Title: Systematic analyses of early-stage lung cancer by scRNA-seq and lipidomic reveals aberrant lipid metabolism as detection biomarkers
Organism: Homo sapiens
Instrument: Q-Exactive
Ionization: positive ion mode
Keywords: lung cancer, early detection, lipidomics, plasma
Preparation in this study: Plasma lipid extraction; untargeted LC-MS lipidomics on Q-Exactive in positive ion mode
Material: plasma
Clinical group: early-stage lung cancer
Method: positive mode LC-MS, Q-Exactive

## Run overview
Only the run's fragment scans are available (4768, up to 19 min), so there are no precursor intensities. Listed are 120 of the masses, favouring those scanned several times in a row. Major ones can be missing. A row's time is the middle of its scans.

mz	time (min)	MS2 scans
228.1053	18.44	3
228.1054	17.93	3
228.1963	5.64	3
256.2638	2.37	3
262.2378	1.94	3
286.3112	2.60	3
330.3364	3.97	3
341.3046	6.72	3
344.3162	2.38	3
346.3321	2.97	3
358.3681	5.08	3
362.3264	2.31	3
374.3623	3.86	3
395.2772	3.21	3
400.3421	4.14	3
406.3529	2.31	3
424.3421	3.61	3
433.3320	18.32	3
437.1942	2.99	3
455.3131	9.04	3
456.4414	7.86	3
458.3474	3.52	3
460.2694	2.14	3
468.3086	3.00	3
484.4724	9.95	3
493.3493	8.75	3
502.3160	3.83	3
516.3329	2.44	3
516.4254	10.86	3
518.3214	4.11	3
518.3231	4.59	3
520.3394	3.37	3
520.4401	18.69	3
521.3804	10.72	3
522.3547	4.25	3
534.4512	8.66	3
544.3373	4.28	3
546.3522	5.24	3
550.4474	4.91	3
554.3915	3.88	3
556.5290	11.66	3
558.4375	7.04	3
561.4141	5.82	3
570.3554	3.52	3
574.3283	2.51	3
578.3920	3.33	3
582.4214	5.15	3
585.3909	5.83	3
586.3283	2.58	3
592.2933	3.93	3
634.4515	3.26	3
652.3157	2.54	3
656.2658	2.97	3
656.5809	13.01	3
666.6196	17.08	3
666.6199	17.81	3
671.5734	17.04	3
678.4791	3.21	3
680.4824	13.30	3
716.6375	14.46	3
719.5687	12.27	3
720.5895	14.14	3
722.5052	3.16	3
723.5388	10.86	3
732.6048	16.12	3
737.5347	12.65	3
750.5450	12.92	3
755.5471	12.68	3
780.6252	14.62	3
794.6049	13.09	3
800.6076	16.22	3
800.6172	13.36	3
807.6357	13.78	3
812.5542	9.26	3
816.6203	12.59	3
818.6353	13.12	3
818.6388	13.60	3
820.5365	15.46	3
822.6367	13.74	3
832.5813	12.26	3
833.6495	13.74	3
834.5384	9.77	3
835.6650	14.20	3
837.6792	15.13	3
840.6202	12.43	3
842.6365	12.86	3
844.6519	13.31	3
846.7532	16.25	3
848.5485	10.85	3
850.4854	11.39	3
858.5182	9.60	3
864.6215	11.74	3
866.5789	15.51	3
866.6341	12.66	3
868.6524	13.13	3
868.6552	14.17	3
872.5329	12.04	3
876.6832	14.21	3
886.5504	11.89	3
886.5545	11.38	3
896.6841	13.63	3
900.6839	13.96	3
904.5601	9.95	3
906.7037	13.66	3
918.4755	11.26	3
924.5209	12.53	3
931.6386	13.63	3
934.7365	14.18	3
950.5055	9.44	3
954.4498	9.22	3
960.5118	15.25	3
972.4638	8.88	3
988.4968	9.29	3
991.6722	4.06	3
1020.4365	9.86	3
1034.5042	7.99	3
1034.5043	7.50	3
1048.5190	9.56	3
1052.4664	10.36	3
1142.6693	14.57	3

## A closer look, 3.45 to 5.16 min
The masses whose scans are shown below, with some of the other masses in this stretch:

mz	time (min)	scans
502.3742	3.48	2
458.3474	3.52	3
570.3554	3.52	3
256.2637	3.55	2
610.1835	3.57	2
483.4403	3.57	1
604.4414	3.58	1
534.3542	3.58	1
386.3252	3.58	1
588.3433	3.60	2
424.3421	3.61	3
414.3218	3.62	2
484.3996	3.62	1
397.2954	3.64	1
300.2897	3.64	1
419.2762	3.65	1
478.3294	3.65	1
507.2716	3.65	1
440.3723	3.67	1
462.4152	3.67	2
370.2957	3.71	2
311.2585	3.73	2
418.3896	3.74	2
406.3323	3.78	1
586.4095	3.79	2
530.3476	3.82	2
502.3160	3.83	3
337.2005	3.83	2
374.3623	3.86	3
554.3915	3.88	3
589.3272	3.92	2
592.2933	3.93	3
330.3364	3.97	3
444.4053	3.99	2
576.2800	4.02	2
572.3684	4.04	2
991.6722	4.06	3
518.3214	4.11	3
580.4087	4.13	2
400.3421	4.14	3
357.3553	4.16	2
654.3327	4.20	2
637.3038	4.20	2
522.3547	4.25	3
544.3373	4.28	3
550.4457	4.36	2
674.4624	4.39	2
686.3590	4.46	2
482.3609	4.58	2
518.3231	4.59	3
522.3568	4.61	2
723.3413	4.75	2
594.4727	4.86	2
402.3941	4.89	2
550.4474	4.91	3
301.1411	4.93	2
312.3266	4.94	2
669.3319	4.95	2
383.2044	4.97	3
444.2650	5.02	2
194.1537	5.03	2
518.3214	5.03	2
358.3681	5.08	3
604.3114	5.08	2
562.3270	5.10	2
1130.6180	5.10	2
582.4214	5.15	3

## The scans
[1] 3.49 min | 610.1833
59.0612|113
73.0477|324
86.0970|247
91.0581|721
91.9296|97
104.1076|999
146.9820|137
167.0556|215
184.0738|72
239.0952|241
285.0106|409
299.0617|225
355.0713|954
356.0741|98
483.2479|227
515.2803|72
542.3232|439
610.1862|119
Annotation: Reads as siloxane background ion. A better scan would help confirm this.

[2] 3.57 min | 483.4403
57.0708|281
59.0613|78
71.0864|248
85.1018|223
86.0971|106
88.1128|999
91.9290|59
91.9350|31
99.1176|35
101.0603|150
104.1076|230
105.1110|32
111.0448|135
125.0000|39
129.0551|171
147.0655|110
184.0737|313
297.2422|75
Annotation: Low-mass fragments fit 104.1076 C5H14NO+, 88.1128 C5H14N+, 86.0971 C5H12N+, 85.1018 C6H13+, 71.0864 C5H11+, 59.0613 C2H7N2+, 57.0708 C4H9+. No formula scored well. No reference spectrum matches.

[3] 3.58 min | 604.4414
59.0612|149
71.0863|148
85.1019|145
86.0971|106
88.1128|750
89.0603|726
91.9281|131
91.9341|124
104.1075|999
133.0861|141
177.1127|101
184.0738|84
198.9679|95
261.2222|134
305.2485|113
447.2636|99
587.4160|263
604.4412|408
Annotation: Best ion formula, uncertain: C32H62NO9+.
Peaks:
- 71.0863 C5H11+
- 85.1019 C6H13+
- 261.2222 C18H29O+
- 305.2485 C20H33O2+
- 447.2636 C22H39O9+ (loss of C10H23N)
- 587.4160 C32H59O9+ (loss of NH3)
- 604.4412 C32H62NO9+ (precursor)

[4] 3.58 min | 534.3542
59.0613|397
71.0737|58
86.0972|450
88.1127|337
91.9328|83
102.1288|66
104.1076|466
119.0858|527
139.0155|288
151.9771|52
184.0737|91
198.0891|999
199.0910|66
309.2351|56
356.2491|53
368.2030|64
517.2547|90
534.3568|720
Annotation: Best ion formula, uncertain: C27H53NO7P+. Class: Glycerophospholipids.
Possible structures for C27H53NO7P [M]+ (probability):
- CCCCCC=CCC=CCCCCCCCC(=O)OCC(O)COP(=O)(OC)OCC[N+](C)(C)C (in silico): 0.10
- CCCCCC=CCC=CCCCCCCCC(=O)OC(CO)COP(=O)(OC)OCC[N+](C)(C)C (in silico): 0.03
- not listed: 0.87
Peaks:
- 86.0972 C5H12N+
- 88.1127 C5H14N+
- 102.1288 C6H16N+
- 104.1076 C5H14NO+
- 119.0858 C9H11+
- 139.0155 C3H8O4P+
- 184.0737 C5H15NO4P+
- 198.0891 C6H17NO4P+
- 534.3568 C27H53NO7P+ (precursor)

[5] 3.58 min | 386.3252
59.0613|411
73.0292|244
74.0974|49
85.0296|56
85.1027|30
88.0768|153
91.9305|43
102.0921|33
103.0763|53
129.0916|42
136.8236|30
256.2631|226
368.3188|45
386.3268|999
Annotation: Mass differences fit H2O to 368.3188. Low-mass fragments fit 88.0768 C4H10NO+, 85.1027 C6H13+, 85.0296 C4H5O2+, 74.0974 C4H12N+, 73.0292 C3H5O2+, 59.0613 C2H7N2+. No formula scored well. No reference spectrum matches.

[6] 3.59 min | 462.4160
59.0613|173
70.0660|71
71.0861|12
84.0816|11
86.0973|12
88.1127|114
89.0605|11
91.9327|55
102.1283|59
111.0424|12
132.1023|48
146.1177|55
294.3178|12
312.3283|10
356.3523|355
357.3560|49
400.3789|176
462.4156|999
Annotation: Best ion formula, uncertain: C26H56NO5+.
Possible structures for C26H55NO5 [M+H]+ (probability):
- CCCCCCCCCCCCCCCCN(CCOCCO)CCOCCOCCO (in silico): 0.22
- not listed: 0.78
Peaks:
- 70.0660 C4H8N+
- 88.1127 C5H14N+
- 102.1283 C6H16N+
- 132.1023 C6H14NO2+
- 146.1177 C7H16NO2+
- 356.3523 C22H46NO2+ (loss of C4H10O3)
- 400.3789 C24H50NO3+ (loss of C2H6O2)
- 462.4156 C26H56NO5+ (precursor)

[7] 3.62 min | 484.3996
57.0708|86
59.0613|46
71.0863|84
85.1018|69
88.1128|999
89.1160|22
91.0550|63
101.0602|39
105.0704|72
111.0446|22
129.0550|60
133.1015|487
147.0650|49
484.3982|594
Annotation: Formula candidates: C28H54NO5+ 0.72. Assuming C28H54NO5+: fragment formulas: 147.0650 C6H11O4+, 133.1015 C10H13+, 129.0550 C6H9O3+, 105.0704 C8H9+, 91.0550 C7H7+, 88.1128 C5H14N+, 85.1018 C6H13+, 71.0863 C5H11+, 57.0708 C4H9+. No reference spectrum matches.

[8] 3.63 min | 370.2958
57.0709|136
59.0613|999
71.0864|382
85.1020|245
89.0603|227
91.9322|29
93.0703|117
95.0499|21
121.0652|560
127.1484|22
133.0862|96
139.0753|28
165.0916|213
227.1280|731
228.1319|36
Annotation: Likely formula C21H36O4 ([M+NH4]+, ion C21H40NO4+).
Possible structures for C21H36O4 [M+NH4]+ (probability):
- CCCCCCC(C)(C)c1ccc(OCCOCCOCCO)cc1: 0.23
- CCCCCC(C)(CC)c1ccc(OCCOCCOCCO)cc1: 0.04
- not listed: 0.73
Peaks:
- 57.0709 C4H9+
- 71.0864 C5H11+
- 85.1020 C6H13+
- 93.0703 C7H9+
- 121.0652 C8H9O+
- 165.0916 C10H13O2+
- 227.1280 C12H19O4+ (loss of C9H21N)

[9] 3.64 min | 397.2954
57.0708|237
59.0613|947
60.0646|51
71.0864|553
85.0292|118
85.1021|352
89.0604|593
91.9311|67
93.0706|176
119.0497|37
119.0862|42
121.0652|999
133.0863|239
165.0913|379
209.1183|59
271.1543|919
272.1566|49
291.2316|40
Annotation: Likely formula C23H40O5 ([M+H]+, ion C23H41O5+).
Possible structures for C23H40O5 [M+H]+ (probability):
- CCCCCCC(C)(C)c1ccc(OCCOCCOCCOCCO)cc1: 0.08
- nonoxynol 4, CCCCCCCCCc1ccc(OCCOCCOCCOCCO)cc1: 0.07
- not listed: 0.85
Peaks:
- 57.0708 C4H9+
- 71.0864 C5H11+
- 85.0292 C4H5O2+
- 85.1021 C6H13+
- 93.0706 C7H9+
- 119.0862 C9H11+
- 121.0652 C8H9O+
- 165.0913 C10H13O2+
- 209.1183 C12H17O3+ (loss of C11H24O2)
- 271.1543 C14H23O5+ (loss of C9H18)
- 291.2316 C19H31O2+ (loss of C4H10O3)

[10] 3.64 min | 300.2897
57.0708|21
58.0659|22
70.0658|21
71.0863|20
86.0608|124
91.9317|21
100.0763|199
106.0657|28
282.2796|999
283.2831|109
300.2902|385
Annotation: A weak lead: SPB 18:1;O2, C18H37NO2, [M+H]+.
Peaks:
- 86.0608 C4H8NO+
- 100.0763 C5H10NO+
- 282.2796 C18H36NO+ (loss of H2O)
- 300.2902 C18H38NO2+ (precursor)

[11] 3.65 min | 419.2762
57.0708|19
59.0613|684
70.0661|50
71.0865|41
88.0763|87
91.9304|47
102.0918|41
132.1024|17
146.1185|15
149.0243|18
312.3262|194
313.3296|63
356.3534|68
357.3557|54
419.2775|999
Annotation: Elutes with scan 9, and the two masses fit one molecule, C23H40O5, as [M+H]+ there and [M+Na]+ here. That would make the ion C23H40NaO5+.

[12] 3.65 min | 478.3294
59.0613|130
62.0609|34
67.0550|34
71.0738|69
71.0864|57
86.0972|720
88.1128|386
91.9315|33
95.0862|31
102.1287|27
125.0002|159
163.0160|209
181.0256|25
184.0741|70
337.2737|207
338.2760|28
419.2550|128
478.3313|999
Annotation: Probably LPC 16:0, C24H50NO7P, as [M+H-H2O]+.
Peaks:
- 62.0609 C2H8NO+
- 67.0550 C5H7+
- 71.0864 C5H11+
- 86.0972 C5H12N+
- 88.1128 C5H14N+
- 95.0862 C7H11+
- 125.0002 C2H6O4P+
- 163.0160 C5H8O4P+
- 184.0741 C5H15NO4P+
- 337.2737 C21H37O3+
- 419.2550 C21H40O6P+ (loss of C3H9N)
- 478.3313 C24H49NO6P+ (precursor)

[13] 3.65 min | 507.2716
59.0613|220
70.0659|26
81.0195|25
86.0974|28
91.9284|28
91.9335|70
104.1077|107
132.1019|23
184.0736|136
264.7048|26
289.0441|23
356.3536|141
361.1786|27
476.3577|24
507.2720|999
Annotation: Low-mass fragments fit 104.1077 C5H14NO+, 86.0974 C5H12N+, 70.0659 C4H8N+, 59.0613 C2H7N2+. No formula scored well. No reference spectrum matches.

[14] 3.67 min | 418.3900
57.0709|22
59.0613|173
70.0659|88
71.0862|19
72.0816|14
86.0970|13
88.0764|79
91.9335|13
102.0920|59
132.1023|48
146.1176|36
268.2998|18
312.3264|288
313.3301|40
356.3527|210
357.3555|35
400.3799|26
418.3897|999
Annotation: [M+H]+ of C24H51NO4; probably CCCCCCCCCCCCCCCCN(CCOCCO)CCOCCO or a near isomer. Class: Organonitrogen compounds.
Peaks:
- 57.0709 C4H9+
- 70.0659 C4H8N+
- 71.0862 C5H11+
- 72.0816 C4H10N+
- 86.0970 C5H12N+
- 88.0764 C4H10NO+
- 102.0920 C5H12NO+
- 132.1023 C6H14NO2+
- 146.1176 C7H16NO2+
- 268.2998 C18H38N+ (loss of C6H14O4)
- 312.3264 C20H42NO+ (loss of C4H10O3)
- 356.3527 C22H46NO2+ (loss of C2H6O2)
- 400.3799 C24H50NO3+ (loss of H2O)
- 418.3897 C24H52NO4+ (precursor)

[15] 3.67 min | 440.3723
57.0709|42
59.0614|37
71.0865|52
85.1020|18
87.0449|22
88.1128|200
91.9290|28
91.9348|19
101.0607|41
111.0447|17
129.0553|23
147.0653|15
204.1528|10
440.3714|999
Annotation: Comes out with scan 14, and together they fit one molecule, C24H51NO4, as [M+H]+ there and [M+Na]+ here. [M+Na]+ of C24H51NO4; probably CCCCCCCCCCCCCCCCN(CCOCCO)CCOCCO or a near isomer. Class: Organonitrogen compounds. Another ion of the same compound would help confirm this.
Peaks:
- 57.0709 C4H9+
- 71.0865 C5H11+
- 85.1020 C6H13+
- 87.0449 C4H7O2+
- 88.1128 C5H14N+
- 101.0607 C5H9O2+
- 111.0447 C6H7O2+
- 129.0553 C6H9O3+
- 147.0653 C6H11O4+
- 440.3714 C24H51NNaO4+ (precursor)

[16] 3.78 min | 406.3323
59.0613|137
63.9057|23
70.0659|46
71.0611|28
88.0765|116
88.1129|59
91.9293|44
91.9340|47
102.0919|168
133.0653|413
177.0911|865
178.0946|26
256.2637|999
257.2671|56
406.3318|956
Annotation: Composition C25H44NO3+; not identified further. Another ion of the same compound would help confirm this.
Peaks:
- 70.0659 C4H8N+
- 88.0765 C4H10NO+
- 88.1129 C5H14N+
- 102.0919 C5H12NO+
- 133.0653 C9H9O+
- 177.0911 C11H13O2+
- 256.2637 C16H34NO+ (loss of C9H10O2)
- 406.3318 C25H44NO3+ (precursor)

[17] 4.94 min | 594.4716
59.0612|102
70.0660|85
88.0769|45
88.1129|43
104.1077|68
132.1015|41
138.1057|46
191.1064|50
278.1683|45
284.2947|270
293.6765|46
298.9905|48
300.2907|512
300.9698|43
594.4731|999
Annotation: Low-mass fragments fit 104.1077 C5H14NO+, 88.1129 C5H14N+, 88.0769 C4H10NO+, 70.0660 C4H8N+, 59.0612 C2H7N2+. No formula scored well. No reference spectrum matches.

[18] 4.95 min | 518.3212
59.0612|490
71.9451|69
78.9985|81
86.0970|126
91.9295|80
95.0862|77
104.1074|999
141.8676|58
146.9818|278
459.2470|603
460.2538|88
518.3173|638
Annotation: Mass differences fit C3H9N to 459.2470. Low-mass fragments fit 104.1074 C5H14NO+, 95.0862 C7H11+, 86.0970 C5H12N+, 59.0612 C2H7N2+. No formula scored well. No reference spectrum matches.

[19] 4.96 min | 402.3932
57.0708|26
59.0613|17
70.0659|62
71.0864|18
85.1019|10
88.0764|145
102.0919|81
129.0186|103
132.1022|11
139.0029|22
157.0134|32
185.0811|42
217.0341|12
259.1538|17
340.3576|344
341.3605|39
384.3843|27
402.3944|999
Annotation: Formula candidates: C24H52NO3+ 0.86. If right, neutral C24H51NO3, [M+H]+. Assuming C24H52NO3+: assigned product ions: 384.3843 C24H50NO2+, 340.3576 C22H46NO+, 102.0919 C5H12NO+, 88.0764 C4H10NO+, 71.0864 C5H11+, 70.0659 C4H8N+, 57.0708 C4H9+. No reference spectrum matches.

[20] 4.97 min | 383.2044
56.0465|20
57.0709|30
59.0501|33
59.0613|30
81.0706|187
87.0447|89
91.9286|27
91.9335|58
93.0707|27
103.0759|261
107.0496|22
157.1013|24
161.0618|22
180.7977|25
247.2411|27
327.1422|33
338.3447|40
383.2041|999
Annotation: Likely Tributyl citrate, CCCCOC(=O)CC(O)(CC(=O)OCCCC)C(=O)OCCCC (C18H32O7, [M+Na]+). Class: Carboxylic acids and derivatives. Another ion of the same compound would help confirm this.
Peaks:
- 57.0709 C4H9+ (*CCCC)
- 59.0501 C3H7O+
- 81.0706 C6H9+
- 87.0447 C4H7O2+
- 93.0707 C7H9+
- 103.0759 C5H11O2+ (*C(=O)OCCCC)
- 107.0496 C7H7O+
- 157.1013 C12H13+
- 161.0618 C10H9O2+
- 327.1422 C14H24NaO7+ (loss of C4H8)
- 383.2041 C18H32NaO7+ (precursor)

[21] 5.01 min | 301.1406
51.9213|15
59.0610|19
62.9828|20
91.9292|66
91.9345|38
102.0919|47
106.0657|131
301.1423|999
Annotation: Low-mass fragments fit 106.0657 C7H8N+, 59.0610 C2H7N2+. No formula scored well. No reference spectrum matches.

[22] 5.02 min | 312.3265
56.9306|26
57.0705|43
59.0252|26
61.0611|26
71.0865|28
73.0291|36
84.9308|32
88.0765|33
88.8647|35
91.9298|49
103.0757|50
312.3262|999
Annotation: Best ion formula, uncertain: C20H42NO+.

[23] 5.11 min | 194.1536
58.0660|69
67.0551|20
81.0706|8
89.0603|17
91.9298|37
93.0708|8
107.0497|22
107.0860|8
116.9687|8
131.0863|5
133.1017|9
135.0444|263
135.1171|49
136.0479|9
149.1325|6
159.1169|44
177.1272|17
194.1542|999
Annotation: Likely formula C12H19NO ([M+H]+, ion C12H20NO+).

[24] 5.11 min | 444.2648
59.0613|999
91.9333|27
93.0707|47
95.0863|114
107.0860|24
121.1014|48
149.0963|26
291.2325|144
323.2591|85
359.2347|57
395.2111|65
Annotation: Low-mass fragments fit 95.0863 C7H11+, 59.0613 C2H7N2+. Formula candidates: C28H34N3O2+ 0.26. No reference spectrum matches.

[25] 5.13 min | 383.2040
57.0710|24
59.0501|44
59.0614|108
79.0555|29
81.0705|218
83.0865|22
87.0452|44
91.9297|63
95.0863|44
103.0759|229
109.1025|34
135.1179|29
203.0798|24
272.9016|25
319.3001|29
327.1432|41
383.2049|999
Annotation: Likely Tributyl citrate, CCCCOC(=O)CC(O)(CC(=O)OCCCC)C(=O)OCCCC (C18H32O7, [M+Na]+). Class: Carboxylic acids and derivatives. Another ion of the same compound would help confirm this.
Peaks:
- 57.0710 C4H9+ (*CCCC)
- 59.0501 C3H7O+
- 79.0555 C6H7+
- 81.0705 C6H9+
- 83.0865 C6H11+
- 87.0452 C4H7O2+
- 95.0863 C7H11+
- 103.0759 C5H11O2+ (*C(=O)OCCCC)
- 109.1025 C8H13+
- 135.1179 C10H15+
- 327.1432 C14H24NaO7+ (loss of C4H8)
- 383.2049 C18H32NaO7+ (precursor)

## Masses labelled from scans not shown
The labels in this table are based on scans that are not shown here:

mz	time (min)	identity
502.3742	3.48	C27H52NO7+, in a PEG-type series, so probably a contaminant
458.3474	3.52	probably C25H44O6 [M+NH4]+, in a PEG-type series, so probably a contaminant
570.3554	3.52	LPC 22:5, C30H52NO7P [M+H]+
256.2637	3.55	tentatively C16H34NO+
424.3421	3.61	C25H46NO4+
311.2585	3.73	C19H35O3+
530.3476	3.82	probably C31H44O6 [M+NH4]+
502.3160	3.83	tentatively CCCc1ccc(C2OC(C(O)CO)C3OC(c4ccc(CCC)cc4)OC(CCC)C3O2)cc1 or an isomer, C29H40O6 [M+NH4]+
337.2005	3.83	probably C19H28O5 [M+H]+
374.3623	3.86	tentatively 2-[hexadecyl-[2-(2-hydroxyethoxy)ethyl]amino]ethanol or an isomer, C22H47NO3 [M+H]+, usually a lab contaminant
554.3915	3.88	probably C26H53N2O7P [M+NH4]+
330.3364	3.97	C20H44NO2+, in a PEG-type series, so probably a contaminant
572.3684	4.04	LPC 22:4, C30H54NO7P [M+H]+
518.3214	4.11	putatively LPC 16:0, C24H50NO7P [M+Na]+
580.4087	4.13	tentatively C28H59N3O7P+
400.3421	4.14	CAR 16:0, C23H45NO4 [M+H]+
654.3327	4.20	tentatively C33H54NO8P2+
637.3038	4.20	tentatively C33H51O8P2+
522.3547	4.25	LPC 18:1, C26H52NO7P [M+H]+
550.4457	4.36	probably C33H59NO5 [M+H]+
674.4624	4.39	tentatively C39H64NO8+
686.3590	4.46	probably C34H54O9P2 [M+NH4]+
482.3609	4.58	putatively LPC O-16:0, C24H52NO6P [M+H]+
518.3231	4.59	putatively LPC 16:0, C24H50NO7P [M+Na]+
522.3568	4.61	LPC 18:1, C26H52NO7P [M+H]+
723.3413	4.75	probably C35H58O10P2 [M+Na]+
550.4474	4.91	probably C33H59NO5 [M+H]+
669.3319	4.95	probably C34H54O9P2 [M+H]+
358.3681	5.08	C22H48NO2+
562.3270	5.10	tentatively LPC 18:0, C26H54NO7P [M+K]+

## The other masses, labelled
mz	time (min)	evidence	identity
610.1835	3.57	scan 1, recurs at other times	probably a siloxane background ion (perhaps background, or a peak's tail)
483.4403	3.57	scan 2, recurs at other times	unknown (perhaps background, or a peak's tail)
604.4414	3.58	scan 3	tentatively C32H62NO9+
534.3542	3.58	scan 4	tentatively C27H53NO7P+
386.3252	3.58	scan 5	unknown
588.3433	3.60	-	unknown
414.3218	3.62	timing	probably [M+NH4]+ of the molecule that gives 397.2954 (C23H40O5)
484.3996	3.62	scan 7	unknown
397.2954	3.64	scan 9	probably C23H40O5 [M+H]+
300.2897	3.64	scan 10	tentatively SPB 18:1;O2, C18H37NO2 [M+H]+
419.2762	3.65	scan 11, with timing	probably [M+Na]+ of the molecule that gives 397.2954 (C23H40O5)
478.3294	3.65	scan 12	likely LPC 16:0, C24H50NO7P [M+H-H2O]+
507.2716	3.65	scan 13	unknown
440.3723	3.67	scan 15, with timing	probably [M+Na]+ of the molecule that gives 418.3896 (likely CCCCCCCCCCCCCCCCN(CCOCCO)CCOCCO or an isomer), usually a lab contaminant
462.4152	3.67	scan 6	tentatively C26H56NO5+, in a PEG-type series, so probably a contaminant
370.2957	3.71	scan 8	probably C21H36O4 [M+NH4]+, in a PEG-type series, so probably a contaminant
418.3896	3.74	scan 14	likely CCCCCCCCCCCCCCCCN(CCOCCO)CCOCCO or an isomer, C24H51NO4 [M+H]+, usually a lab contaminant
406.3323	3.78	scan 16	probably C25H44NO3+
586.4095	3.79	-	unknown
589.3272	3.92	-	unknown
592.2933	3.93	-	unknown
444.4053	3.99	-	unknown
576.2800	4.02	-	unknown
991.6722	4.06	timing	probably [2M+H]+ of the molecule that gives 518.3214 (putatively LPC 16:0)
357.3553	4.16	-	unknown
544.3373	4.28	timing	probably [M+Na]+ of the molecule that gives 522.3547 (LPC 18:1)
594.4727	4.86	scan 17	unknown
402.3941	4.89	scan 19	unknown
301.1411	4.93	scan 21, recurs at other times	unknown (perhaps background, or a peak's tail)
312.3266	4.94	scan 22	tentatively C20H42NO+
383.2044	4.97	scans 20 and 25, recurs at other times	likely Tributyl citrate, C18H32O7 [M+Na]+, usually a lab contaminant (perhaps background, or a peak's tail)
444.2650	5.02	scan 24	unknown
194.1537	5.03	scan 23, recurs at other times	probably C12H19NO [M+H]+ (perhaps background, or a peak's tail)
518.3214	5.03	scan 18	unknown
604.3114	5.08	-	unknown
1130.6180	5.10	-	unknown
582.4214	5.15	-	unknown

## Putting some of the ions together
- At 3.64 min, 3 masses probably come from one molecule, C23H40O5: 397.2954 [M+H]+, 419.2762 [M+Na]+ and 414.3218 [M+NH4]+.
- At 3.74 min, 2 masses probably come from one molecule, likely CCCCCCCCCCCCCCCCN(CCOCCO)CCOCCO or an isomer (C24H51NO4), usually a lab contaminant: 418.3896 [M+H]+ and 440.3723 [M+Na]+.
- At 4.11 min, 2 masses probably come from one molecule, putatively LPC 16:0 (C24H50NO7P): 518.3214 [M+Na]+ and 991.6722 [2M+H]+.
- At 4.25 min, 2 masses probably come from one molecule, LPC 18:1 (C26H52NO7P): 522.3547 [M+H]+ and 544.3373 [M+Na]+.